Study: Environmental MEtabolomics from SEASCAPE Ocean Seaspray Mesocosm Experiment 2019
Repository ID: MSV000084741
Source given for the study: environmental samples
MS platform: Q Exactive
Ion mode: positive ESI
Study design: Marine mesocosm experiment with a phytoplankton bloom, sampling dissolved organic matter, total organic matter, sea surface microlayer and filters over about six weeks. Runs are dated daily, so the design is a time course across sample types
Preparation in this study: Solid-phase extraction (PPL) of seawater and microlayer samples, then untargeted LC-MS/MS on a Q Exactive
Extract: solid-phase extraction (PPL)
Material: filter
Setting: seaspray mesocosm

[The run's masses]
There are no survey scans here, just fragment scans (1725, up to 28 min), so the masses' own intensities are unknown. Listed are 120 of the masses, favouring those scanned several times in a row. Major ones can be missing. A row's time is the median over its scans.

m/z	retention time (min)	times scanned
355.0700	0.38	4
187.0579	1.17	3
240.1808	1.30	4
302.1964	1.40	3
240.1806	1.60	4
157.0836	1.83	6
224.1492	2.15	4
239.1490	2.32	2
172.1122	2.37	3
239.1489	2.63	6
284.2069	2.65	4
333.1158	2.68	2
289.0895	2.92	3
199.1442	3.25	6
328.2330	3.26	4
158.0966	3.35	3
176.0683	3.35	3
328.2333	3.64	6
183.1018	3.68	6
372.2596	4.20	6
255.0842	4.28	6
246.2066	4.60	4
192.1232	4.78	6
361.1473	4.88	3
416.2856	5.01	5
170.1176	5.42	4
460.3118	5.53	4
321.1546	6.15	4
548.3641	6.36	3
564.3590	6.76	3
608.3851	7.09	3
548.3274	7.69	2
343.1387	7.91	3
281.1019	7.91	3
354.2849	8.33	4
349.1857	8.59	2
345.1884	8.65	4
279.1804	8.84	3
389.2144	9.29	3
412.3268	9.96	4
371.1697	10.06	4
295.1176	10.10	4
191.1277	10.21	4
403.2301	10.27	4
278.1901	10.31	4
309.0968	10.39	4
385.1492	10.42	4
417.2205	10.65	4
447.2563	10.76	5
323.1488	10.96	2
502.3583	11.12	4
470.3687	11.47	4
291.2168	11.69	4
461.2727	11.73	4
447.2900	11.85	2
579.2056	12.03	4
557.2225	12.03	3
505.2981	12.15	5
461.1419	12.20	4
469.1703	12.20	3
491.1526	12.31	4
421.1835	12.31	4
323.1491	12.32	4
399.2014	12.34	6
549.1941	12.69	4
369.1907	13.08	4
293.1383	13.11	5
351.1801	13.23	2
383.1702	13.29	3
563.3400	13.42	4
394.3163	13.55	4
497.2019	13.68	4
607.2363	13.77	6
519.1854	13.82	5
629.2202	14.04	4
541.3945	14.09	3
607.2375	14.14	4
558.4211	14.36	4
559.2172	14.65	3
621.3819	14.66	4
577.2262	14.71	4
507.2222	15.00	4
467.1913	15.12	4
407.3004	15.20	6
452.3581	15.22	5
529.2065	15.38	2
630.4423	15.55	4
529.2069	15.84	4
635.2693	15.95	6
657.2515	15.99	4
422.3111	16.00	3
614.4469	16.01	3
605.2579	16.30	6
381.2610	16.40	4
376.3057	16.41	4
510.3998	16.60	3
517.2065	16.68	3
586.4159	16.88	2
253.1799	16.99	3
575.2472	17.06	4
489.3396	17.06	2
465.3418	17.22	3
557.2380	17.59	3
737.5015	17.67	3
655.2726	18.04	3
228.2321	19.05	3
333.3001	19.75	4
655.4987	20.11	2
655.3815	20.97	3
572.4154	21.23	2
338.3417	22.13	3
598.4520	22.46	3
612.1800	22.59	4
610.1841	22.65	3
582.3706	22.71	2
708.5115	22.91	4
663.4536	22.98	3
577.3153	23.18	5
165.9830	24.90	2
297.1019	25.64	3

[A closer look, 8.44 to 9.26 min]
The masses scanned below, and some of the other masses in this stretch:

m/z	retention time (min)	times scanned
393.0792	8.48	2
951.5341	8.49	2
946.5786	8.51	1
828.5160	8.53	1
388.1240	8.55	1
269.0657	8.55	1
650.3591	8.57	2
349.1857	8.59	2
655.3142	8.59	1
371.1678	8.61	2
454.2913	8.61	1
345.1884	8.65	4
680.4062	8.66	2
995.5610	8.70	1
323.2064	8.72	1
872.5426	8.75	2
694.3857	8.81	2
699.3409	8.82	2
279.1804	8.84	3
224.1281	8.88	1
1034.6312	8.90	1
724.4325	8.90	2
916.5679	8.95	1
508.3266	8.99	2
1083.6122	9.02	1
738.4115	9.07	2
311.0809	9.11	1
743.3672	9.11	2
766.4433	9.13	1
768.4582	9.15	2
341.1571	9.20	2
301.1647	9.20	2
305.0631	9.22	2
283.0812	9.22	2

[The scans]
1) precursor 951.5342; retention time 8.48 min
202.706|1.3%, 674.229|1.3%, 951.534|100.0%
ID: Best ion formula, uncertain: C41H84NaO22+. Another ion of the same compound would help confirm this.

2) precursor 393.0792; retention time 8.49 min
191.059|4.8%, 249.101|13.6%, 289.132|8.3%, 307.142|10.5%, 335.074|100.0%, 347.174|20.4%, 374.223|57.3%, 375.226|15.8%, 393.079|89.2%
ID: Best ion formula, uncertain: C16H18NaO10+. Another ion of the same compound would help confirm this.

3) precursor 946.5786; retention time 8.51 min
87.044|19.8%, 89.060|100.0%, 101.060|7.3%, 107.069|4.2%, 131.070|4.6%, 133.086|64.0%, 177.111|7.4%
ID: C41H88NO22+; most likely C41H84O22 as [M+NH4]+. No structure assigned.
Fragment ions: 177.111 C8H17O4+ | 133.086 C6H13O3+ | 131.070 C6H11O3+ | 107.069 C4H11O3+ | 101.060 C5H9O2+ | 89.060 C4H9O2+ | 87.044 C4H7O2+

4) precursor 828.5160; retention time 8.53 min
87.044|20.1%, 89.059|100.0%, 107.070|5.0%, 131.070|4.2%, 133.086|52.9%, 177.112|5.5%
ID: [M+NH4]+ of C36H74O19; best candidate, uncertain: OCCOCCOCCOCCOCCOCCOCCOCCOCCOCCOCCOCCOCCOCCOCCOCCOCCOCCO. Likely class: Organooxygen compounds.
Structure candidates for C36H74O19 [M+NH4]+, most likely first: OCCOCCOCCOCCOCCOCCOCCOCCOCCOCCOCCOCCOCCOCCOCCOCCOCCOCCO: 70% | not listed: 30%
Fragment ions: 177.112 C8H17O4+ | 133.086 C6H13O3+ | 131.070 C6H11O3+ | 107.070 C4H11O3+ | 89.059 C4H9O2+ | 87.044 C4H7O2+

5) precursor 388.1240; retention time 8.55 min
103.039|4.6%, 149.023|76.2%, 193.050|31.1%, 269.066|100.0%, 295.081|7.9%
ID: C16H22NO10+; most likely C16H18O10 as [M+NH4]+. No structure assigned.
Fragment ions: 295.081 C14H15O7+ (C2H7NO3 lost) | 269.066 C12H13O7+ | 193.050 C10H9O4+ | 149.023 C8H5O3+ | 103.039 C4H7O3+

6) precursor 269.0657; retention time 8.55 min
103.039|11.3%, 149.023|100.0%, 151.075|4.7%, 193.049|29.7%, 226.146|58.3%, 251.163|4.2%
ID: C12H13O7+; most likely C12H12O7 as [M+H]+. No structure assigned.
Fragment ions: 193.049 C10H9O4+ (C2H4O3 lost) | 151.075 C9H11O2+ | 149.023 C8H5O3+ | 103.039 C4H7O3+

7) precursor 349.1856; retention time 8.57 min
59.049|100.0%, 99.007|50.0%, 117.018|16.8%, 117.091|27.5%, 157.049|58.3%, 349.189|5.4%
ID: C16H29O8+; most likely C16H28O8 as [M+H]+. No structure assigned.
Fragment ions: 349.189 precursor | 157.049 C7H9O4+ | 117.091 C6H13O2+ | 117.018 C4H5O4+ | 99.007 C4H3O3+ | 59.049 C3H7O+

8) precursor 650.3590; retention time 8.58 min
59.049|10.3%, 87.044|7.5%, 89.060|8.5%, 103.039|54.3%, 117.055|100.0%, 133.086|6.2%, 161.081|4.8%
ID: [M+NH4]+ of C27H52O16, probably COC(=O)COCCOCCOCCOCCOCCOCCOCCOCCOCCOCCOCCOCC(=O)O. Likely class: Carboxylic acids and derivatives.
Structure candidates for C27H52O16 [M+NH4]+, most likely first: COC(=O)COCCOCCOCCOCCOCCOCCOCCOCCOCCOCCOCCOCC(=O)O: 71% | not listed: 29%
Fragment ions: 161.081 C7H13O4+ (piece *CCOCCOCC(=O)OC) | 133.086 C6H13O3+ | 117.055 C5H9O3+ (piece *CCOCC(=O)OC) | 103.039 C4H7O3+ | 89.060 C4H9O2+ | 87.044 C4H7O2+ | 59.049 C3H7O+

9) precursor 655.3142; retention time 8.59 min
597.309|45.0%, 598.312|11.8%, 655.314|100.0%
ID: Elutes with scan 8, and together they fit one molecule, C27H52O16, as [M+NH4]+ there and [M+Na]+ here. That would make the ion C27H52NaO16+.
Fragment ions: 655.314 precursor | 597.309 C25H50NaO14+ (C2H2O2 lost)

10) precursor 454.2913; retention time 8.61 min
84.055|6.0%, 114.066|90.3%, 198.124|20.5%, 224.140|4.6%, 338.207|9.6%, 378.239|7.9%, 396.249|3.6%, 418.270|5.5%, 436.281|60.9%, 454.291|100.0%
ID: C23H40N3O6+; most likely C23H39N3O6 as [M+H]+. No structure assigned.
Fragment ions: 454.291 precursor | 436.281 C23H38N3O5+ (H2O lost) | 418.270 C23H36N3O4+ (2 H2O lost) | 396.249 C20H34N3O5+ (C3H6O lost) | 378.239 C20H32N3O4+ (C3H8O2 lost) | 338.207 C17H28N3O4+ | 224.140 C11H18N3O2+ | 198.124 C9H16N3O2+ | 114.066 C4H8N3O+ | 84.055 C3H6N3+

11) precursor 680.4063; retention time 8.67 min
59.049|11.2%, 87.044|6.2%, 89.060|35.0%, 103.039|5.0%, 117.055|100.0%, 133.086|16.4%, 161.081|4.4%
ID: [M+NH4]+ of C29H58O16; best candidate, uncertain: COC(=O)COCCOCCOCCOCCOCCOCCOCCOCCOCCOCCOCCOCCOCCO. Likely class: Carboxylic acids and derivatives.
Structure candidates for C29H58O16 [M+NH4]+, most likely first: COC(=O)COCCOCCOCCOCCOCCOCCOCCOCCOCCOCCOCCOCCOCCO: 68% | O=C(O)CCOCCOCCOCCOCCOCCOCCOCCOCCOCCOCCOCCOCCOCCO: 3% | not listed: 29%
Fragment ions: 161.081 C7H13O4+ | 133.086 C6H13O3+ | 117.055 C5H9O3+ | 103.039 C4H7O3+ | 89.060 C4H9O2+ | 87.044 C4H7O2+ | 59.049 C3H7O+

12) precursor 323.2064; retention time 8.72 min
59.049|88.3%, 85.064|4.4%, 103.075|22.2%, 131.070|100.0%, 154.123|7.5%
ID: C15H31O7+; most likely C15H30O7 as [M+H]+. No structure assigned. Likely class: Organooxygen compounds.
Structure candidates for C15H30O7 [M+H]+, most likely first: CC(O)COC(C)COC(C)COC(C)COC(C)C(=O)O (in silico): 16% | CC(O)COC(C)COC(C)COC(C)COCCC(=O)O: 3% | not listed: 81%
Fragment ions: 131.070 C6H11O3+ | 103.075 C5H11O2+ | 85.064 C5H9O+ | 59.049 C3H7O+

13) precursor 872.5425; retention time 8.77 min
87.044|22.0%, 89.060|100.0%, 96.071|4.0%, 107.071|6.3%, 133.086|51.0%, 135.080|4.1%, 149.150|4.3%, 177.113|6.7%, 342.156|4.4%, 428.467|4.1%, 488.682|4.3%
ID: [M+NH4]+ of C38H78O20, probably OCCOCCOCCOCCOCCOCCOCCOCCOCCOCCOCCOCCOCCOCCOCCOCCOCCOCCOCCO. Likely class: Organooxygen compounds.
Structure candidates for C38H78O20 [M+NH4]+, most likely first: OCCOCCOCCOCCOCCOCCOCCOCCOCCOCCOCCOCCOCCOCCOCCOCCOCCOCCOCCO: 70% | not listed: 30%
Fragment ions: 135.080 C9H11O+ | 133.086 C6H13O3+ (piece *CCOCCOCCO) | 107.071 C4H11O3+ (piece *OCCOCCO) | 89.060 C4H9O2+ (piece *CCOCCO) | 87.044 C4H7O2+

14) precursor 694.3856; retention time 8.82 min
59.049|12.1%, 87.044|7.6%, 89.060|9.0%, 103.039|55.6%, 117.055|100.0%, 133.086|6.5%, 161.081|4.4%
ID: [M+NH4]+ of C29H56O17; best candidate, uncertain: COC(=O)COCCOCCOCCOCCOCCOCCOCCOCCOCCOCCOCCOCCOCC(=O)O. Likely class: Carboxylic acids and derivatives.
Structure candidates for C29H56O17 [M+NH4]+, most likely first: COC(=O)COCCOCCOCCOCCOCCOCCOCCOCCOCCOCCOCCOCCOCC(=O)O: 62% | not listed: 38%
Fragment ions: 161.081 C7H13O4+ | 133.086 C6H13O3+ | 117.055 C5H9O3+ | 103.039 C4H7O3+ | 89.060 C4H9O2+ | 87.044 C4H7O2+ | 59.049 C3H7O+

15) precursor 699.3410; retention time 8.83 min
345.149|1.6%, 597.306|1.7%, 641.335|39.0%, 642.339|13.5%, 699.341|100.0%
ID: Appears at about the same time as scan 14, and the two masses fit one molecule, C29H56O17, as [M+NH4]+ there and [M+Na]+ here. That would make the ion C29H56NaO17+.
Structure candidates for C29H56O17 [M+Na]+, most likely first: COC(=O)COCCOCCOCCOCCOCCOCCOCCOCCOCCOCCOCCOCCOCC(=O)O: 45% | not listed: 55%
Fragment ions: 699.341 precursor | 641.335 C27H54NaO15+ (C2H2O2 lost) | 345.149 C23H21O3+

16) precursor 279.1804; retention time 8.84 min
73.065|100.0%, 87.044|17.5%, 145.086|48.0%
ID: C13H27O6+; most likely C13H26O6 as [M+H]+. No structure assigned.
Fragment ions: 145.086 C7H13O3+ | 87.044 C4H7O2+ | 73.065 C4H9O+

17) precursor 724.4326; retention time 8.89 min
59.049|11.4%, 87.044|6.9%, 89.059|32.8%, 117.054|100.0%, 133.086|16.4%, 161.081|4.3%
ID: C31H66NO17+; most likely C31H62O17 as [M+NH4]+. No structure assigned. Likely class: Carboxylic acids and derivatives.
Structure candidates for C31H62O17 [M+NH4]+, most likely first: COC(=O)COCCOCCOCCOCCOCCOCCOCCOCCOCCOCCOCCOCCOCCOCCO: 44% | O=C(O)CCOCCOCCOCCOCCOCCOCCOCCOCCOCCOCCOCCOCCOCCOCCO: 9% | not listed: 47%
Fragment ions: 161.081 C7H13O4+ | 133.086 C6H13O3+ | 117.054 C5H9O3+ | 89.059 C4H9O2+ | 87.044 C4H7O2+ | 59.049 C3H7O+

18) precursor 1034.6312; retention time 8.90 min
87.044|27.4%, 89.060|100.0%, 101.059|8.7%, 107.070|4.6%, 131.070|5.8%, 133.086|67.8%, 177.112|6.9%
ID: C45H96NO24+; most likely C45H92O24 as [M+NH4]+. No structure assigned.
Structure candidates for C45H92O24 [M+NH4]+, most likely first: OCCOCCOCCOCCOCCOCCOCCOCC(COCCOCCOCCOCCOCCOCCOCCO)OCCOCCOCCOCCOCCOCCOCCO: 50% | not listed: 50%
Fragment ions: 177.112 C8H17O4+ | 133.086 C6H13O3+ | 131.070 C6H11O3+ | 107.070 C4H11O3+ | 101.059 C5H9O2+ | 89.060 C4H9O2+ | 87.044 C4H7O2+

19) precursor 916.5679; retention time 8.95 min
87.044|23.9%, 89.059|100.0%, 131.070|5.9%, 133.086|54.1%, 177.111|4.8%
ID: [M+NH4]+ of C40H82O21, probably OCCOCCOCCOCCOCCOCCOCCOCCOCCOCCOCCOCCOCCOCCOCCOCCOCCOCCOCCOCCO. Likely class: Organooxygen compounds.
Structure candidates for C40H82O21 [M+NH4]+, most likely first: OCCOCCOCCOCCOCCOCCOCCOCCOCCOCCOCCOCCOCCOCCOCCOCCOCCOCCOCCOCCO: 77% | not listed: 23%
Fragment ions: 133.086 C6H13O3+ (piece *CCOCCOCCO) | 131.070 C6H11O3+ | 89.059 C4H9O2+ (piece *CCOCCO) | 87.044 C4H7O2+

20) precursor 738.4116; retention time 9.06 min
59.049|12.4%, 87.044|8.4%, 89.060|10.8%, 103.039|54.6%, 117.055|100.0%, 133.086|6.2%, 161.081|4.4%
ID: [M+NH4]+ of C31H60O18; best candidate, uncertain: COC(=O)COCCOCCOCCOCCOCCOCCOCCOCCOCCOCCOCCOCCOCCOCC(=O)O. Likely class: Carboxylic acids and derivatives.
Structure candidates for C31H60O18 [M+NH4]+, most likely first: COC(=O)COCCOCCOCCOCCOCCOCCOCCOCCOCCOCCOCCOCCOCCOCC(=O)O: 54% | not listed: 46%
Fragment ions: 161.081 C7H13O4+ | 133.086 C6H13O3+ | 117.055 C5H9O3+ | 103.039 C4H7O3+ | 89.060 C4H9O2+ | 87.044 C4H7O2+ | 59.049 C3H7O+

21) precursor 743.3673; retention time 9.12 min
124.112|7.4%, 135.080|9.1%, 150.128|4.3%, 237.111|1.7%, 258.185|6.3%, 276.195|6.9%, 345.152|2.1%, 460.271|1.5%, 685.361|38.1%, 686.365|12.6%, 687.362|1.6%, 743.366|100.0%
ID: Comes out with scan 20, and the two masses fit one molecule, C31H60O18, as [M+NH4]+ there and [M+Na]+ here. That would make the ion C31H60NaO18+.
Fragment ions: 743.366 precursor | 685.361 C29H58NaO16+ (C2H2O2 lost) | 345.152 C14H26NaO8+ | 237.111 C13H17O4+ | 135.080 C9H11O+

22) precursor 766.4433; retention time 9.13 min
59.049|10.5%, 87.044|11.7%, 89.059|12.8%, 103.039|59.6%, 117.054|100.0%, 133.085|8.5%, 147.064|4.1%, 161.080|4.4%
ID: Fragments with one fitting formula: 117.054 C5H9O3+, 103.039 C4H7O3+, 89.059 C4H9O2+, 87.044 C4H7O2+, 59.049 C3H7O+.

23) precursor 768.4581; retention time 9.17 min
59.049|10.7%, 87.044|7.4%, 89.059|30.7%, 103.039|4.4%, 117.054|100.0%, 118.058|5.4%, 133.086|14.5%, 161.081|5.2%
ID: [M+NH4]+ of C33H66O18; best candidate, uncertain: COC(=O)COCCOCCOCCOCCOCCOCCOCCOCCOCCOCCOCCOCCOCCOCCOCCO. Likely class: Carboxylic acids and derivatives.
Structure candidates for C33H66O18 [M+NH4]+, most likely first: COC(=O)COCCOCCOCCOCCOCCOCCOCCOCCOCCOCCOCCOCCOCCOCCOCCO: 52% | O=C(O)CCOCCOCCOCCOCCOCCOCCOCCOCCOCCOCCOCCOCCOCCOCCOCCO: 9% | not listed: 39%
Fragment ions: 161.081 C7H13O4+ | 133.086 C6H13O3+ | 117.054 C5H9O3+ | 103.039 C4H7O3+ | 89.059 C4H9O2+ | 87.044 C4H7O2+ | 59.049 C3H7O+

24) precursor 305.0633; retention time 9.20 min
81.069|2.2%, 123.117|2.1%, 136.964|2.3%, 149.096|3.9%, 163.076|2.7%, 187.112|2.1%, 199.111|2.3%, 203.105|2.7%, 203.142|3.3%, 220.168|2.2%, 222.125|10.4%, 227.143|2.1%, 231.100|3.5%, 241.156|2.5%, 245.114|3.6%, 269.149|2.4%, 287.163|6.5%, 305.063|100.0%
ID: Ion formula C13H14NaO7+; adduct and structure open. Another ion of the same compound would help confirm this.

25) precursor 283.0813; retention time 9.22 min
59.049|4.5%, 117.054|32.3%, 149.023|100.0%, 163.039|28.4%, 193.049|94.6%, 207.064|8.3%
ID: C13H15O7+; most likely C13H14O7 as [M+H]+. No structure assigned. Likely class: Benzene and substituted derivatives.
Fragment ions: 207.064 C11H11O4+ (C2H4O3 lost) | 193.049 C10H9O4+ (C3H6O3 lost) | 163.039 C9H7O3+ | 149.023 C8H5O3+ | 117.054 C5H9O3+ | 59.049 C3H7O+

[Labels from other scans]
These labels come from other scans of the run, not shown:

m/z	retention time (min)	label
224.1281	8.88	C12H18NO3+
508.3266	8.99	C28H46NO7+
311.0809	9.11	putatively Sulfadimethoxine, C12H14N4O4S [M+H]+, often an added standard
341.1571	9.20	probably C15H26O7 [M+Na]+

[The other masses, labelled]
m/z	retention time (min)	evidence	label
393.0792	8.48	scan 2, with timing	probably [M+Na]+ of the molecule that gives 388.1240 (C16H18O10)
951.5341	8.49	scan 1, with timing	probably [M+Na]+ of the molecule that gives 946.5786 (C41H84O22), in a PEG-type series, so probably a contaminant
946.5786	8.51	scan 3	probably C41H84O22 [M+NH4]+, in a PEG-type series, so probably a contaminant
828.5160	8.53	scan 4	tentatively OCCOCCOCCOCCOCCOCCOCCOCCOCCOCCOCCOCCOCCOCCOCCOCCOCCOCCO, C36H74O19 [M+NH4]+, usually a lab contaminant
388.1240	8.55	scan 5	probably C16H18O10 [M+NH4]+
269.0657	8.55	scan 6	probably C12H12O7 [M+H]+
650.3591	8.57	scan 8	likely COC(=O)COCCOCCOCCOCCOCCOCCOCCOCCOCCOCCOCCOCC(=O)O, C27H52O16 [M+NH4]+, usually a lab contaminant
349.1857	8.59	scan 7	probably C16H28O8 [M+H]+
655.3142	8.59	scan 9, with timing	probably [M+Na]+ of the molecule that gives 650.3591 (C27H52O16), usually a lab contaminant
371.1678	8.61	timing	probably [M+Na]+ of the molecule that gives 349.1857 (C16H28O8)
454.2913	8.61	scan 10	probably C23H39N3O6 [M+H]+
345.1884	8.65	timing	probably [M+Na]+ of the molecule that gives 323.2064 (C15H30O7)
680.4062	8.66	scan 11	tentatively COC(=O)COCCOCCOCCOCCOCCOCCOCCOCCOCCOCCOCCOCCOCCO, C29H58O16 [M+NH4]+, usually a lab contaminant
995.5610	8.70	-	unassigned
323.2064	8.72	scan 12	probably C15H30O7 [M+H]+
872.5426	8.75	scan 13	likely OCCOCCOCCOCCOCCOCCOCCOCCOCCOCCOCCOCCOCCOCCOCCOCCOCCOCCOCCO, C38H78O20 [M+NH4]+, usually a lab contaminant
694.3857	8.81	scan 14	tentatively COC(=O)COCCOCCOCCOCCOCCOCCOCCOCCOCCOCCOCCOCCOCC(=O)O, C29H56O17 [M+NH4]+, usually a lab contaminant
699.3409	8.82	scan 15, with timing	probably [M+Na]+ of the molecule that gives 694.3857 (C29H56O17), usually a lab contaminant
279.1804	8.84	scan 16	probably C13H26O6 [M+H]+
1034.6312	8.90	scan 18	probably C45H92O24 [M+NH4]+
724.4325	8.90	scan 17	probably C31H62O17 [M+NH4]+, in a PEG-type series, so probably a contaminant
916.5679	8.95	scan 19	likely OCCOCCOCCOCCOCCOCCOCCOCCOCCOCCOCCOCCOCCOCCOCCOCCOCCOCCOCCOCCO, C40H82O21 [M+NH4]+, usually a lab contaminant
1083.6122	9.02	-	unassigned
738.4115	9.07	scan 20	tentatively COC(=O)COCCOCCOCCOCCOCCOCCOCCOCCOCCOCCOCCOCCOCCOCC(=O)O, C31H60O18 [M+NH4]+, usually a lab contaminant
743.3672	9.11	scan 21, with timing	probably [M+Na]+ of the molecule that gives 738.4115 (C31H60O18), usually a lab contaminant
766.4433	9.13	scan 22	unassigned
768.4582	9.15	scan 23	tentatively COC(=O)COCCOCCOCCOCCOCCOCCOCCOCCOCCOCCOCCOCCOCCOCCOCCO, C33H66O18 [M+NH4]+, usually a lab contaminant
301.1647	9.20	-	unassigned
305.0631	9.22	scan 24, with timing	probably [M+Na]+ of the molecule that gives 283.0812 (C13H14O7)
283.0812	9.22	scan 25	probably C13H14O7 [M+H]+

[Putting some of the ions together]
- At 8.51 min, 2 masses probably come from one molecule, C41H84O22, in a PEG-type series, so probably a contaminant: 946.5786 [M+NH4]+ and 951.5341 [M+Na]+.
- At 8.55 min, 2 masses probably come from one molecule, C16H18O10: 388.1240 [M+NH4]+ and 393.0792 [M+Na]+.
- At 8.57 min, 2 masses probably come from one molecule, likely COC(=O)COCCOCCOCCOCCOCCOCCOCCOCCOCCOCCOCCOCC(=O)O (C27H52O16), usually a lab contaminant: 650.3591 [M+NH4]+ and 655.3142 [M+Na]+.
- At 8.59 min, 2 masses probably come from one molecule, C16H28O8: 349.1857 [M+H]+ and 371.1678 [M+Na]+.
- At 8.72 min, 2 masses probably come from one molecule, C15H30O7: 323.2064 [M+H]+ and 345.1884 [M+Na]+.
- At 8.81 min, 2 masses probably come from one molecule, tentatively COC(=O)COCCOCCOCCOCCOCCOCCOCCOCCOCCOCCOCCOCCOCC(=O)O (C29H56O17), usually a lab contaminant: 694.3857 [M+NH4]+ and 699.3409 [M+Na]+.
- At 9.07 min, 2 masses probably come from one molecule, tentatively COC(=O)COCCOCCOCCOCCOCCOCCOCCOCCOCCOCCOCCOCCOCCOCC(=O)O (C31H60O18), usually a lab contaminant: 738.4115 [M+NH4]+ and 743.3672 [M+Na]+.
- At 9.22 min, 2 masses probably come from one molecule, C13H14O7: 283.0812 [M+H]+ and 305.0631 [M+Na]+.